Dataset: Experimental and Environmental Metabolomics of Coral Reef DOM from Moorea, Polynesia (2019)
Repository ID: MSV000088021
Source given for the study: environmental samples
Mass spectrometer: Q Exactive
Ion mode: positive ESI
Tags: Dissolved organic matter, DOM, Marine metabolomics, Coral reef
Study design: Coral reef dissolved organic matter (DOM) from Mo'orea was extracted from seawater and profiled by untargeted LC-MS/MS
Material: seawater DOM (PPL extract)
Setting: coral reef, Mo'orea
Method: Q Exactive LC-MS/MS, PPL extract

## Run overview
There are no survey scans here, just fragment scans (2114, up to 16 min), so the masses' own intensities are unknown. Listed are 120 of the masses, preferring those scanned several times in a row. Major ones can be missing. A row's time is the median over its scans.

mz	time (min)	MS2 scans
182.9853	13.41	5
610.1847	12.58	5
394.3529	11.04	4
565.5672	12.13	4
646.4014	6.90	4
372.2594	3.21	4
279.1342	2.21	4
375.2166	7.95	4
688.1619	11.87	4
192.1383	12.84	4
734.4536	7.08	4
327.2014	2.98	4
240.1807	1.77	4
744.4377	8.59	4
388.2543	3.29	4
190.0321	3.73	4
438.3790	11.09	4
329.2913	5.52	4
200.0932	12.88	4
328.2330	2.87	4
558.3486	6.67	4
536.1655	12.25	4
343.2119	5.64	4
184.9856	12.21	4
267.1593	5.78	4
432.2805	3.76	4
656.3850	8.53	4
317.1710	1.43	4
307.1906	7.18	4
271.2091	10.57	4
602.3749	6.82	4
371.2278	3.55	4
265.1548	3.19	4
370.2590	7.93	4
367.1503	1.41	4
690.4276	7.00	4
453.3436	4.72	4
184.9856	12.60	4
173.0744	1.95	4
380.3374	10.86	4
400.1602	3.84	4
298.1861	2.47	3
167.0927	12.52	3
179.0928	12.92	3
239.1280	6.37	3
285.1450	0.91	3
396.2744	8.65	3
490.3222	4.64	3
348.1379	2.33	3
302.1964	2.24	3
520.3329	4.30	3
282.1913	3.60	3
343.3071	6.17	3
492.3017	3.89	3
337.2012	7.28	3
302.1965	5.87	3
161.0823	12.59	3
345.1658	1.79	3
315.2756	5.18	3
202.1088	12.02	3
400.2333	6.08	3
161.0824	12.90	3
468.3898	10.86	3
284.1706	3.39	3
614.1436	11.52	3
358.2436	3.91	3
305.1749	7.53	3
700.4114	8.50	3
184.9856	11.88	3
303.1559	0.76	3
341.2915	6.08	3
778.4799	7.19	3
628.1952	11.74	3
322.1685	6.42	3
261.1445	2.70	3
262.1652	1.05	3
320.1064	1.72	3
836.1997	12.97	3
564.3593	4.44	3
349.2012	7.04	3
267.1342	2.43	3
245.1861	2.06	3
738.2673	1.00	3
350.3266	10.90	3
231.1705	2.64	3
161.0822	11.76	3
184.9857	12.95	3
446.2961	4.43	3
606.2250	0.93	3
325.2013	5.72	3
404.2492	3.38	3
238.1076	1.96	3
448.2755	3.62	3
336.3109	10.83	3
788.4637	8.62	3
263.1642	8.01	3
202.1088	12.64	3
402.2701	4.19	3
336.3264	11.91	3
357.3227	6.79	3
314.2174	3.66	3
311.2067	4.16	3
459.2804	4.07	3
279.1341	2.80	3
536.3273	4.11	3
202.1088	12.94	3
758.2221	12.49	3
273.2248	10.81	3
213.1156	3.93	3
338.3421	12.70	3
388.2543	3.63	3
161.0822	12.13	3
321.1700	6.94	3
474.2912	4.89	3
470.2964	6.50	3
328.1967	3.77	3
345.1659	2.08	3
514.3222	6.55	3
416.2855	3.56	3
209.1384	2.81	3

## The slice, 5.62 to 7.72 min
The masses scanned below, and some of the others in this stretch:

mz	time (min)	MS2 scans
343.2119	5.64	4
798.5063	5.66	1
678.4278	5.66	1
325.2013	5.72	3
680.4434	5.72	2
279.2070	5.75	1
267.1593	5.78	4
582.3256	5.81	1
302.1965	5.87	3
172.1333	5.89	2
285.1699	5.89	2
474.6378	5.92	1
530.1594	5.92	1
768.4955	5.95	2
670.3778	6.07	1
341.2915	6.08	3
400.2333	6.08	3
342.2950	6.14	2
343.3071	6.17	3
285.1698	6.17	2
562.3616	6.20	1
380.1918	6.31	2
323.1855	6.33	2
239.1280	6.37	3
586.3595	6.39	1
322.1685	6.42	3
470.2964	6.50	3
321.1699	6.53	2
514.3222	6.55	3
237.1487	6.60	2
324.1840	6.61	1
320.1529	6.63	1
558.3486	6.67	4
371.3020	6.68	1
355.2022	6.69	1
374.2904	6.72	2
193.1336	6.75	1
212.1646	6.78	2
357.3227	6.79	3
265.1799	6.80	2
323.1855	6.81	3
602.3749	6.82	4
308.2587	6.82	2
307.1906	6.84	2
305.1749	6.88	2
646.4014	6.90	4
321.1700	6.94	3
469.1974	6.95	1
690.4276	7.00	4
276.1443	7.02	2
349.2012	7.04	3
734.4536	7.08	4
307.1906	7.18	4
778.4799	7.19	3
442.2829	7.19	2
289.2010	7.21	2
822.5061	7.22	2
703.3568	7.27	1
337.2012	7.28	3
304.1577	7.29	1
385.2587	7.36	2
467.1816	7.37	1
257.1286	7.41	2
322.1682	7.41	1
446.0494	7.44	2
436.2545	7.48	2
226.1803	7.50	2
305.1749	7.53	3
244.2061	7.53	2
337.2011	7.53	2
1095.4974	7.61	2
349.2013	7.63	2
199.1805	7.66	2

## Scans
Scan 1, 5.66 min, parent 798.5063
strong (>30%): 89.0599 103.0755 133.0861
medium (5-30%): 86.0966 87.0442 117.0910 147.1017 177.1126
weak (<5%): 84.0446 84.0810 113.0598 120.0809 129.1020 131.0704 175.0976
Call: C35H76NO18+; most likely C35H72O18 as [M+NH4]+. No structure assigned.
Peak assignments:
  87.0442 C4H7O2+
  89.0599 C4H9O2+
  103.0755 C5H11O2+
  117.0910 C6H13O2+
  131.0704 C6H11O3+
  133.0861 C6H13O3+
  147.1017 C7H15O3+
  177.1126 C8H17O4+
Structure candidates for C35H72O18 [M+NH4]+, most likely first:
  45% COCCOCCOCCOCCOCCOCCOCCOCCOCCOCCOCCOCCOCCOCCOCCOCCOCCO
  4% COCCOCCOCCOCCOCC(COCCOCCOCCOCCOC)(COCCOCCOCCOCCOC)COCC(O)CO
  51% something else

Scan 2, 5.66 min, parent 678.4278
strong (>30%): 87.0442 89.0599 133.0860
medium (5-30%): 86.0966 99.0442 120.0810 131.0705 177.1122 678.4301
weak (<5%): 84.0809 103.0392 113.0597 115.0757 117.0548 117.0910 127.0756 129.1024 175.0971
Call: C30H64NO15+; most likely C30H60O15 as [M+NH4]+. No structure assigned.
Peak assignments:
  87.0442 C4H7O2+
  89.0599 C4H9O2+
  99.0442 C5H7O2+
  131.0705 C6H11O3+
  133.0860 C6H13O3+
  177.1122 C8H17O4+
  678.4301 precursor

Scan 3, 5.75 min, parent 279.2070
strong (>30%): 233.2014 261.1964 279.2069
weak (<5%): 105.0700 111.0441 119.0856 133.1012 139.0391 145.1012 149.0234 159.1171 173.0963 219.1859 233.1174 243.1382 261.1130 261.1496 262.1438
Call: C16H27N2O2+; most likely C16H26N2O2 as [M+H]+. No structure assigned.
Peak assignments:
  233.2014 C15H25N2+
  261.1964 C16H25N2O+
  279.2069 precursor

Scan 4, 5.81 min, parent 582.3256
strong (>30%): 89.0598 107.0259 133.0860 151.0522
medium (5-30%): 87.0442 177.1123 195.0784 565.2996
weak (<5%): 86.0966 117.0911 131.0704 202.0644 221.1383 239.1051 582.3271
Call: C24H53ClNO12+; most likely C24H49ClO12 as [M+NH4]+. No structure assigned. Likely class: Organooxygen compounds.
Peak assignments:
  87.0442 C4H7O2+
  89.0598 C4H9O2+
  107.0259 C4H8ClO+
  117.0911 C6H13O2+
  133.0860 C6H13O3+
  151.0522 C6H12ClO2+
  177.1123 C8H17O4+
  195.0784 C8H16ClO3+
  565.2996 C24H50ClO12+
  582.3271 precursor
Structure candidates for C24H49ClO12 [M+NH4]+, most likely first:
  47% OCCOCCOCCOCCOCCOCCOCCOCCOCCOCCOCCOCCCl
  53% something else

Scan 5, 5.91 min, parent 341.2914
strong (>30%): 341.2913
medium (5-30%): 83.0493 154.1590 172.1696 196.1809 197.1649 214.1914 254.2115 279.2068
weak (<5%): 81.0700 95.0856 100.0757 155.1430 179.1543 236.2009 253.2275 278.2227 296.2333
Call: C18H37N4O2+; most likely C18H36N4O2 as [M+H]+. No structure assigned.
Peak assignments:
  81.0700 C6H9+
  83.0493 C5H7O+
  95.0856 C7H11+
  100.0757 C5H10NO+
  154.1590 C10H20N+
  155.1430 C10H19O+
  172.1696 C10H22NO+
  179.1543 C11H19N2+
  196.1809 C11H22N3+
  197.1649 C11H21N2O+
  214.1914 C11H24N3O+
  236.2009 C15H26NO+
  253.2275 C15H29N2O+
  254.2115 C15H28NO2+
  278.2227 C16H28N3O+
  296.2333 C16H30N3O2+
  341.2913 precursor

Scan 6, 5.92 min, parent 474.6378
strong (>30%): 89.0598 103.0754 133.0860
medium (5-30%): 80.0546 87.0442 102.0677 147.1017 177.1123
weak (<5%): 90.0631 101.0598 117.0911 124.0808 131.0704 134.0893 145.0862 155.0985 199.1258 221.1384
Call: Fragments with one fitting formula: 147.1017 C7H15O3+, 133.0860 C6H13O3+, 103.0754 C5H11O2+, 89.0598 C4H9O2+, 87.0442 C4H7O2+. Often a marker: 133.0860 (polyethylene glycol unit), 89.0598 (polyethylene glycol unit); isomers are possible. No confident formula. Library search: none.

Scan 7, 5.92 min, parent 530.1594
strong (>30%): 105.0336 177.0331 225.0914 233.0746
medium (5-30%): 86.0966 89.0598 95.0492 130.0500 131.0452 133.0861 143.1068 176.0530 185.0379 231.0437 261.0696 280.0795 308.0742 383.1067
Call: Fragments with one fitting formula: 143.1068 C8H15O2+, 133.0861 C6H13O3+, 130.0500 C5H8NO3+, 95.0492 C6H7O+, 89.0598 C4H9O2+, 86.0966 C5H12N+. Formula candidates: C25H28N3O8S+, score 0.43. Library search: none.

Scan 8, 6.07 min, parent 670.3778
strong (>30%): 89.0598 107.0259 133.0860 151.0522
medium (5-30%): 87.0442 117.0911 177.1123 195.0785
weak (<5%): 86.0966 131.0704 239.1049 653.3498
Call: C28H61ClNO14+; most likely C28H57ClO14 as [M+NH4]+. No structure assigned. Likely class: Organooxygen compounds.
Peak assignments:
  87.0442 C4H7O2+
  89.0598 C4H9O2+
  107.0259 C4H8ClO+
  117.0911 C6H13O2+
  133.0860 C6H13O3+
  151.0522 C6H12ClO2+
  177.1123 C8H17O4+
  195.0785 C8H16ClO3+
Structure candidates for C28H57ClO14 [M+NH4]+, most likely first:
  47% OCCOCCOCCOCCOCCOCCOCCOCCOCCOCCOCCOCCOCCOCCCl
  53% something else

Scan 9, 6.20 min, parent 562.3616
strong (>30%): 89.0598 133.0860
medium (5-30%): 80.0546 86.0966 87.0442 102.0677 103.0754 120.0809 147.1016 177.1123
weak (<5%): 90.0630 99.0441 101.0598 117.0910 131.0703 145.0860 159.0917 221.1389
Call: Formula candidates: C27H53N3O7P+, score 0.76. If C27H53N3O7P+: fragment formulas: 147.1016 C7H15O3+, 131.0703 C6H11O3+, 120.0809 C8H10N+, 103.0754 C5H11O2+, 101.0598 C5H9O2+, 87.0442 C4H7O2+, 86.0966 C5H12N+. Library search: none.

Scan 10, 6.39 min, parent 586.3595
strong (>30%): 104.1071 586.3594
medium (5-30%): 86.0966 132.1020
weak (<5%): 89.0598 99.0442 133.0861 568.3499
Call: C30H52NO10+ fits the precursor's mass; [M+H]+ of C30H51NO10. Structure not assigned.
Peak assignments:
  86.0966 C5H12N+
  89.0598 C4H9O2+
  104.1071 C5H14NO+
  132.1020 C6H14NO2+
  586.3594 precursor

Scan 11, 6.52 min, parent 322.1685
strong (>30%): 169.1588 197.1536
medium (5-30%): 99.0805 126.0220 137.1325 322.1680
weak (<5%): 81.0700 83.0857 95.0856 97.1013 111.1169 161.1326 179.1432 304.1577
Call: Ion formula C14H28NO5S+; adduct and structure open.
Peak assignments:
  95.0856 C7H11+
  99.0805 C6H11O+
  126.0220 C2H8NO3S+
  137.1325 C10H17+
  169.1588 C11H21O+
  197.1536 C12H21O2+
  322.1680 precursor

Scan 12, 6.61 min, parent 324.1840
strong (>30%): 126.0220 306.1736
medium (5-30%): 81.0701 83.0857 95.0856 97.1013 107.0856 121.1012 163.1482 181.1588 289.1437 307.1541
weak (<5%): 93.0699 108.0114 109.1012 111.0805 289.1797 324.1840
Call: C14H30NO5S+; most likely C14H29NO5S as [M+H]+. No structure assigned.
Peak assignments:
  81.0701 C6H9+
  83.0857 C6H11+
  93.0699 C7H9+
  95.0856 C7H11+
  97.1013 C7H13+
  107.0856 C8H11+
  121.1012 C9H13+
  126.0220 C2H8NO3S+
  163.1482 C12H19+
  181.1588 C12H21O+
  306.1736 C14H28NO4S+
  324.1840 precursor

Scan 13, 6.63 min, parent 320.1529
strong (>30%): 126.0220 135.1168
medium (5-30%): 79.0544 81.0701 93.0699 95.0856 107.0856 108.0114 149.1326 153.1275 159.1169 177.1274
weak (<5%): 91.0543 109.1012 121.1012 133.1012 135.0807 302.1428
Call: Ion formula C14H26NO5S+; adduct and structure open.
Peak assignments:
  79.0544 C6H7+
  81.0701 C6H9+
  93.0699 C7H9+
  95.0856 C7H11+
  107.0856 C8H11+
  108.0114 C2H6NO2S+
  109.1012 C8H13+
  126.0220 C2H8NO3S+
  133.1012 C10H13+
  135.1168 C10H15+
  149.1326 C11H17+
  153.1275 C10H17O+
  159.1169 C12H15+
  177.1274 C12H17O+

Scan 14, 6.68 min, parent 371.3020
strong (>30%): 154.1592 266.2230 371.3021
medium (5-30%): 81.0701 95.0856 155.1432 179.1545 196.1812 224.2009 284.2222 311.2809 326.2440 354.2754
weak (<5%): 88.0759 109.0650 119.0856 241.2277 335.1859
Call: Ion formula C19H39N4O3+; adduct and structure open.
Peak assignments:
  81.0701 C6H9+
  88.0759 C4H10NO+
  95.0856 C7H11+
  109.0650 C7H9O+
  119.0856 C9H11+
  154.1592 C10H20N+
  155.1432 C10H19O+
  179.1545 C11H19N2+
  196.1812 C11H22N3+
  224.2009 C14H26NO+
  241.2277 C14H29N2O+
  266.2230 C15H28N3O+
  284.2222 C16H30NO3+
  311.2809 C17H35N4O+
  326.2440 C17H32N3O3+
  354.2754 C19H36N3O3+
  371.3021 precursor

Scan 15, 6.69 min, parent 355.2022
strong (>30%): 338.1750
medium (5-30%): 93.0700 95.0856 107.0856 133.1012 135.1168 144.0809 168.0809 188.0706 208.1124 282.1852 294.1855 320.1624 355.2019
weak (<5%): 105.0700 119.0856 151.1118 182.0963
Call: Level 4: C21H27N2O3+.
Peak assignments:
  93.0700 C7H9+
  95.0856 C7H11+
  105.0700 C8H9+
  107.0856 C8H11+
  119.0856 C9H11+
  133.1012 C10H13+
  135.1168 C10H15+
  144.0809 C10H10N+
  151.1118 C10H15O+
  168.0809 C12H10N+
  182.0963 C13H12N+
  188.0706 C11H10NO2+
  208.1124 C15H14N+
  282.1852 C19H24NO+
  294.1855 C20H24NO+
  338.1750 C21H24NO3+
  355.2019 precursor

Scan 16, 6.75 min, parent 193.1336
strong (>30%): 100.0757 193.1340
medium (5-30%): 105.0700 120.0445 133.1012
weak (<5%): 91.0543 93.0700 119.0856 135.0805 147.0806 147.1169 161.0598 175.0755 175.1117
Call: C11H17N2O+; most likely C11H16N2O as [M+H]+. No structure assigned.
Peak assignments:
  100.0757 C5H10NO+
  105.0700 C8H9+
  119.0856 C9H11+
  120.0445 C7H6NO+
  133.1012 C10H13+
  193.1340 precursor

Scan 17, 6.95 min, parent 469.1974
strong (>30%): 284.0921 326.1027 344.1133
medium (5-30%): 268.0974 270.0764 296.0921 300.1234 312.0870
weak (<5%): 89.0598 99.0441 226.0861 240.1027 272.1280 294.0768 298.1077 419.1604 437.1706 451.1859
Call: Ion formula C25H29N2O7+; adduct and structure open.
Peak assignments:
  99.0441 C5H7O2+
  268.0974 C16H14NO3+
  270.0764 C15H12NO4+
  284.0921 C16H14NO4+
  296.0921 C17H14NO4+
  300.1234 C17H18NO4+
  312.0870 C17H14NO5+
  326.1027 C18H16NO5+
  344.1133 C18H18NO6+
  419.1604 C24H23N2O5+

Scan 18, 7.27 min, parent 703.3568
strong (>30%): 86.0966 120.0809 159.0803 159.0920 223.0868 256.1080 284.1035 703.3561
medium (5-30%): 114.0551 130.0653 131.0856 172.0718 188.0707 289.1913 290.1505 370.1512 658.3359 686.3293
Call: C36H47N8O7+; most likely C36H46N8O7 as [M+H]+. No structure assigned. Likely class: Carboxylic acids and derivatives.
Peak assignments:
  86.0966 C5H12N+
  114.0551 C5H8NO2+
  120.0809 C8H10N+
  130.0653 C9H8N+
  131.0856 C10H11+
  159.0803 C11H11O+
  159.0920 C10H11N2+
  172.0718 C6H10N3O3+
  188.0707 C11H10NO2+
  223.0868 C14H11N2O+
  256.1080 C14H14N3O2+
  284.1035 C15H14N3O3+
  289.1913 C17H25N2O2+
  290.1505 C15H20N3O3+
  370.1512 C18H20N5O4+
  658.3359 C35H44N7O6+
  686.3293 C36H44N7O7+
  703.3561 precursor

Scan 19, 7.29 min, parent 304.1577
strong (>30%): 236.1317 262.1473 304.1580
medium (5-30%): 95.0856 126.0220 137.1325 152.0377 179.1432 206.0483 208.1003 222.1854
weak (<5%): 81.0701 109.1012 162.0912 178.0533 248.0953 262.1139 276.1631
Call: Ion formula probably C14H26NO4S+.
Peak assignments:
  81.0701 C6H9+
  95.0856 C7H11+
  126.0220 C2H8NO3S+
  137.1325 C10H17+
  152.0377 C4H10NO3S+
  179.1432 C12H19O+
  206.0483 C7H12NO4S+
  208.1003 C8H18NO3S+
  222.1854 C14H24NO+
  236.1317 C10H22NO3S+
  262.1473 C12H24NO3S+
  304.1580 precursor

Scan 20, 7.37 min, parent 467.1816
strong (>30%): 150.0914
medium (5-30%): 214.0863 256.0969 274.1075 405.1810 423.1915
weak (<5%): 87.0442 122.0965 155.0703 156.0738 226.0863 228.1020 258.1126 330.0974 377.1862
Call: Ion formula probably C25H27N2O7+.
Peak assignments:
  122.0965 C8H12N+
  150.0914 C9H12NO+
  214.0863 C13H12NO2+
  256.0969 C15H14NO3+
  274.1075 C15H16NO4+
  377.1862 C23H25N2O3+
  405.1810 C24H25N2O4+
  423.1915 C24H27N2O5+

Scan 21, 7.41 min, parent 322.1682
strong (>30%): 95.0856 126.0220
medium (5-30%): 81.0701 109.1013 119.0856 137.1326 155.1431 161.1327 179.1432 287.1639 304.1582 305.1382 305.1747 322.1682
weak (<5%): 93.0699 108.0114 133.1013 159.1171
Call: C14H28NO5S+; most likely C14H27NO5S as [M+H]+. No structure assigned. Likely class: Fatty Acyls.
Peak assignments:
  81.0701 C6H9+
  95.0856 C7H11+
  108.0114 C2H6NO2S+
  109.1013 C8H13+
  119.0856 C9H11+
  126.0220 C2H8NO3S+
  133.1013 C10H13+
  137.1326 C10H17+
  155.1431 C10H19O+
  159.1171 C12H15+
  161.1327 C12H17+
  179.1432 C12H19O+
  304.1582 C14H26NO4S+
  322.1682 precursor
Structure candidates for C14H27NO5S [M+H]+, most likely first:
  17% CC(=O)CCCCCCCCCC(=O)NCCS(=O)(=O)O (in silico)
  83% something else

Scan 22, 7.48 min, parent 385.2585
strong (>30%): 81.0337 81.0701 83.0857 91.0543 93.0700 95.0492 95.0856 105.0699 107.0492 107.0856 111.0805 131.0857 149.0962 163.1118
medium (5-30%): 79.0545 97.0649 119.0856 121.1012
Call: C21H37O6+; most likely C21H36O6 as [M+H]+. No structure assigned.
Peak assignments:
  79.0545 C6H7+
  81.0337 C5H5O+
  81.0701 C6H9+
  83.0857 C6H11+
  91.0543 C7H7+
  93.0700 C7H9+
  95.0492 C6H7O+
  95.0856 C7H11+
  97.0649 C6H9O+
  105.0699 C8H9+
  107.0492 C7H7O+
  107.0856 C8H11+
  111.0805 C7H11O+
  119.0856 C9H11+
  121.1012 C9H13+
  131.0857 C10H11+
  149.0962 C10H13O+
  163.1118 C11H15O+

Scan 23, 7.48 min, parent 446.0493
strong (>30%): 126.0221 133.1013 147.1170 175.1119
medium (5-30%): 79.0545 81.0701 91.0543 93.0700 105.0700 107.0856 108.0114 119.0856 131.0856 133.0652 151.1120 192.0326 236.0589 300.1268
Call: Fragments with one fitting formula: 151.1120 C10H15O+, 147.1170 C11H15+, 133.1013 C10H13+, 131.0856 C10H11+, 119.0856 C9H11+, 107.0856 C8H11+, 105.0700 C8H9+, 93.0700 C7H9+, 91.0543 C7H7+, 81.0701 C6H9+, 79.0545 C6H7+. Often a marker: 91.0543 (benzyl or tropylium); isomers are possible. No confident formula. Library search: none.

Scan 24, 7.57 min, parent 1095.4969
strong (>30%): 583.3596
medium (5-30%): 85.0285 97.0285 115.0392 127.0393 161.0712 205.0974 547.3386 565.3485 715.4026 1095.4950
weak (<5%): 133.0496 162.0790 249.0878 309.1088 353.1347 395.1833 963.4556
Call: Fragments with one fitting formula: 127.0393 C6H7O3+, 115.0392 C5H7O3+, 97.0285 C5H5O2+, 85.0285 C4H5O2+. No confident formula. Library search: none.

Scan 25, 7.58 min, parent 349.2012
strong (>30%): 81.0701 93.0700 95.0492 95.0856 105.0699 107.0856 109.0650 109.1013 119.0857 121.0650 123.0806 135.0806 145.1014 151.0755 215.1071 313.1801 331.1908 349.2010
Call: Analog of 4-Androsten-11beta-ol-3,17-dione (CC12CC(O)C3C(CCC4=CC(=O)CCC43C)C1CCC2=O); mass difference +46.0055, +CH2O2. Likely C20H28O5, observed as [M+H]+. The link is tentative.
Peak assignments:
  81.0701 C6H9+
  93.0700 C7H9+
  95.0492 C6H7O+
  95.0856 C7H11+
  105.0699 C8H9+
  107.0856 C8H11+
  109.0650 C7H9O+
  109.1013 C8H13+
  119.0857 C9H11+
  121.0650 C8H9O+
  123.0806 C8H11O+
  135.0806 C9H11O+
  145.1014 C11H13+
  151.0755 C9H11O2+
  215.1071 C14H15O2+
  349.2010 precursor

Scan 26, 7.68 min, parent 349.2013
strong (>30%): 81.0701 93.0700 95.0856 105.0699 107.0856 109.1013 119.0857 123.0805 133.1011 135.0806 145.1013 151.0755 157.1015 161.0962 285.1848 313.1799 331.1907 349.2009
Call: C20H29O5+; most likely C20H28O5 as [M+H]+. No structure assigned.
Peak assignments:
  81.0701 C6H9+
  93.0700 C7H9+
  95.0856 C7H11+
  105.0699 C8H9+
  107.0856 C8H11+
  109.1013 C8H13+
  119.0857 C9H11+
  123.0805 C8H11O+
  133.1011 C10H13+
  135.0806 C9H11O+
  145.1013 C11H13+
  151.0755 C9H11O2+
  157.1015 C12H13+
  161.0962 C11H13O+
  285.1848 C19H25O2+
  313.1799 C20H25O3+
  331.1907 C20H27O4+
  349.2009 precursor

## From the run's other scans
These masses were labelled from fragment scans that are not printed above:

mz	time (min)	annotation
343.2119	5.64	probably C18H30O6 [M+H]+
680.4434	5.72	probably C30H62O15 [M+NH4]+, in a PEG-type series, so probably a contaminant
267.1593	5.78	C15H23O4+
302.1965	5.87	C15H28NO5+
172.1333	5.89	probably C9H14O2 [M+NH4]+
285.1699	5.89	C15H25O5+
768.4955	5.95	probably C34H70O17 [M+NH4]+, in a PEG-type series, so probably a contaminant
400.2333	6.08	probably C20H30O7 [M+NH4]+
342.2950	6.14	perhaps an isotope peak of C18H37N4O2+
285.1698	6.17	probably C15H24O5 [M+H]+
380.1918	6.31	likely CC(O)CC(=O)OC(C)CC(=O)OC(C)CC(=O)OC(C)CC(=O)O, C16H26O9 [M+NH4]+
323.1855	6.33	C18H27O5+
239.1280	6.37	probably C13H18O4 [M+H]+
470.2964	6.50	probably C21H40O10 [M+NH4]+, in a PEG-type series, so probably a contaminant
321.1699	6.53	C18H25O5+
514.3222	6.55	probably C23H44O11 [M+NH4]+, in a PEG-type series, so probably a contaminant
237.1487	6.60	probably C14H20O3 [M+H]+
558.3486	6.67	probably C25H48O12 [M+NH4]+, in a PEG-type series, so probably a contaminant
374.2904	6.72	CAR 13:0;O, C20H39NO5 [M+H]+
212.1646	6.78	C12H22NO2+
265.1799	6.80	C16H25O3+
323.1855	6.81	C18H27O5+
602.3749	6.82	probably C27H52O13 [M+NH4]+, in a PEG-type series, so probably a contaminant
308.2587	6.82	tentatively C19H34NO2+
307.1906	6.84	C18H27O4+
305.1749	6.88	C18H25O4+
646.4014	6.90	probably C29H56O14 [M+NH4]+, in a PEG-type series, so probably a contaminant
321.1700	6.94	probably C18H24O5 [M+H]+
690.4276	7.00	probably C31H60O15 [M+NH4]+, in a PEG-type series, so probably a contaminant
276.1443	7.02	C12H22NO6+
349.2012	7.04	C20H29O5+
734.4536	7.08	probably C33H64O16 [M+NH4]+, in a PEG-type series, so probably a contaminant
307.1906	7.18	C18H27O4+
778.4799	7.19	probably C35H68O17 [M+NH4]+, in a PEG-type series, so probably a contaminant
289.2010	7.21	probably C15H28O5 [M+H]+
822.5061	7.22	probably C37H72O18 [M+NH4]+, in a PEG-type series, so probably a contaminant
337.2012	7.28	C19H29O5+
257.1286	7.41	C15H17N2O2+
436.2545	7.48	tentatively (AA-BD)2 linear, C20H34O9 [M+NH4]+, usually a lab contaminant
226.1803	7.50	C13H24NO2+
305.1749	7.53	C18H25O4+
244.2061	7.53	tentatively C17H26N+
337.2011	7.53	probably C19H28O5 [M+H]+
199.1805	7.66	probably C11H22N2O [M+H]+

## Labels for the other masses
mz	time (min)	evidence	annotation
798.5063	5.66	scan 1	probably C35H72O18 [M+NH4]+
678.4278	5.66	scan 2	probably C30H60O15 [M+NH4]+, in a PEG-type series, so probably a contaminant
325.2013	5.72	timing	probably [M+H-H2O]+ of the molecule that gives 343.2119 (C18H30O6)
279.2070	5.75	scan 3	probably C16H26N2O2 [M+H]+
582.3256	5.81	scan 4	probably C24H49ClO12 [M+NH4]+, in a PEG-type series, so probably a contaminant
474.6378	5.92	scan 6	unknown
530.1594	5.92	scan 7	unknown
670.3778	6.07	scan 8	probably C28H57ClO14 [M+NH4]+
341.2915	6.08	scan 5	probably C18H36N4O2 [M+H]+
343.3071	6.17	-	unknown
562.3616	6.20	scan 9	unknown
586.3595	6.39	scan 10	probably C30H51NO10 [M+H]+
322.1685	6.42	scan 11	C14H28NO5S+
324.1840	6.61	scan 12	probably C14H29NO5S [M+H]+
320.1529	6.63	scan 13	C14H26NO5S+
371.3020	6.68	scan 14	C19H39N4O3+
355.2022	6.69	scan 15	C21H27N2O3+
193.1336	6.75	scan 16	probably C11H16N2O [M+H]+
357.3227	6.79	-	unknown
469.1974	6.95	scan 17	C25H29N2O7+
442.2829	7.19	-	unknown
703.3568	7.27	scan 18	probably C36H46N8O7 [M+H]+
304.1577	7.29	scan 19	tentatively C14H26NO4S+
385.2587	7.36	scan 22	probably C21H36O6 [M+H]+
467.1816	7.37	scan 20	tentatively C25H27N2O7+
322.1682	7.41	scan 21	probably C14H27NO5S [M+H]+
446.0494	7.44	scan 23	unknown
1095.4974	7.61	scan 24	unknown
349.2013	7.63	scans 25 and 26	probably C20H28O5 [M+H]+

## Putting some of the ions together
- At 5.64 min, 2 masses probably come from one molecule, C18H30O6: 343.2119 [M+H]+ and 325.2013 [M+H-H2O]+.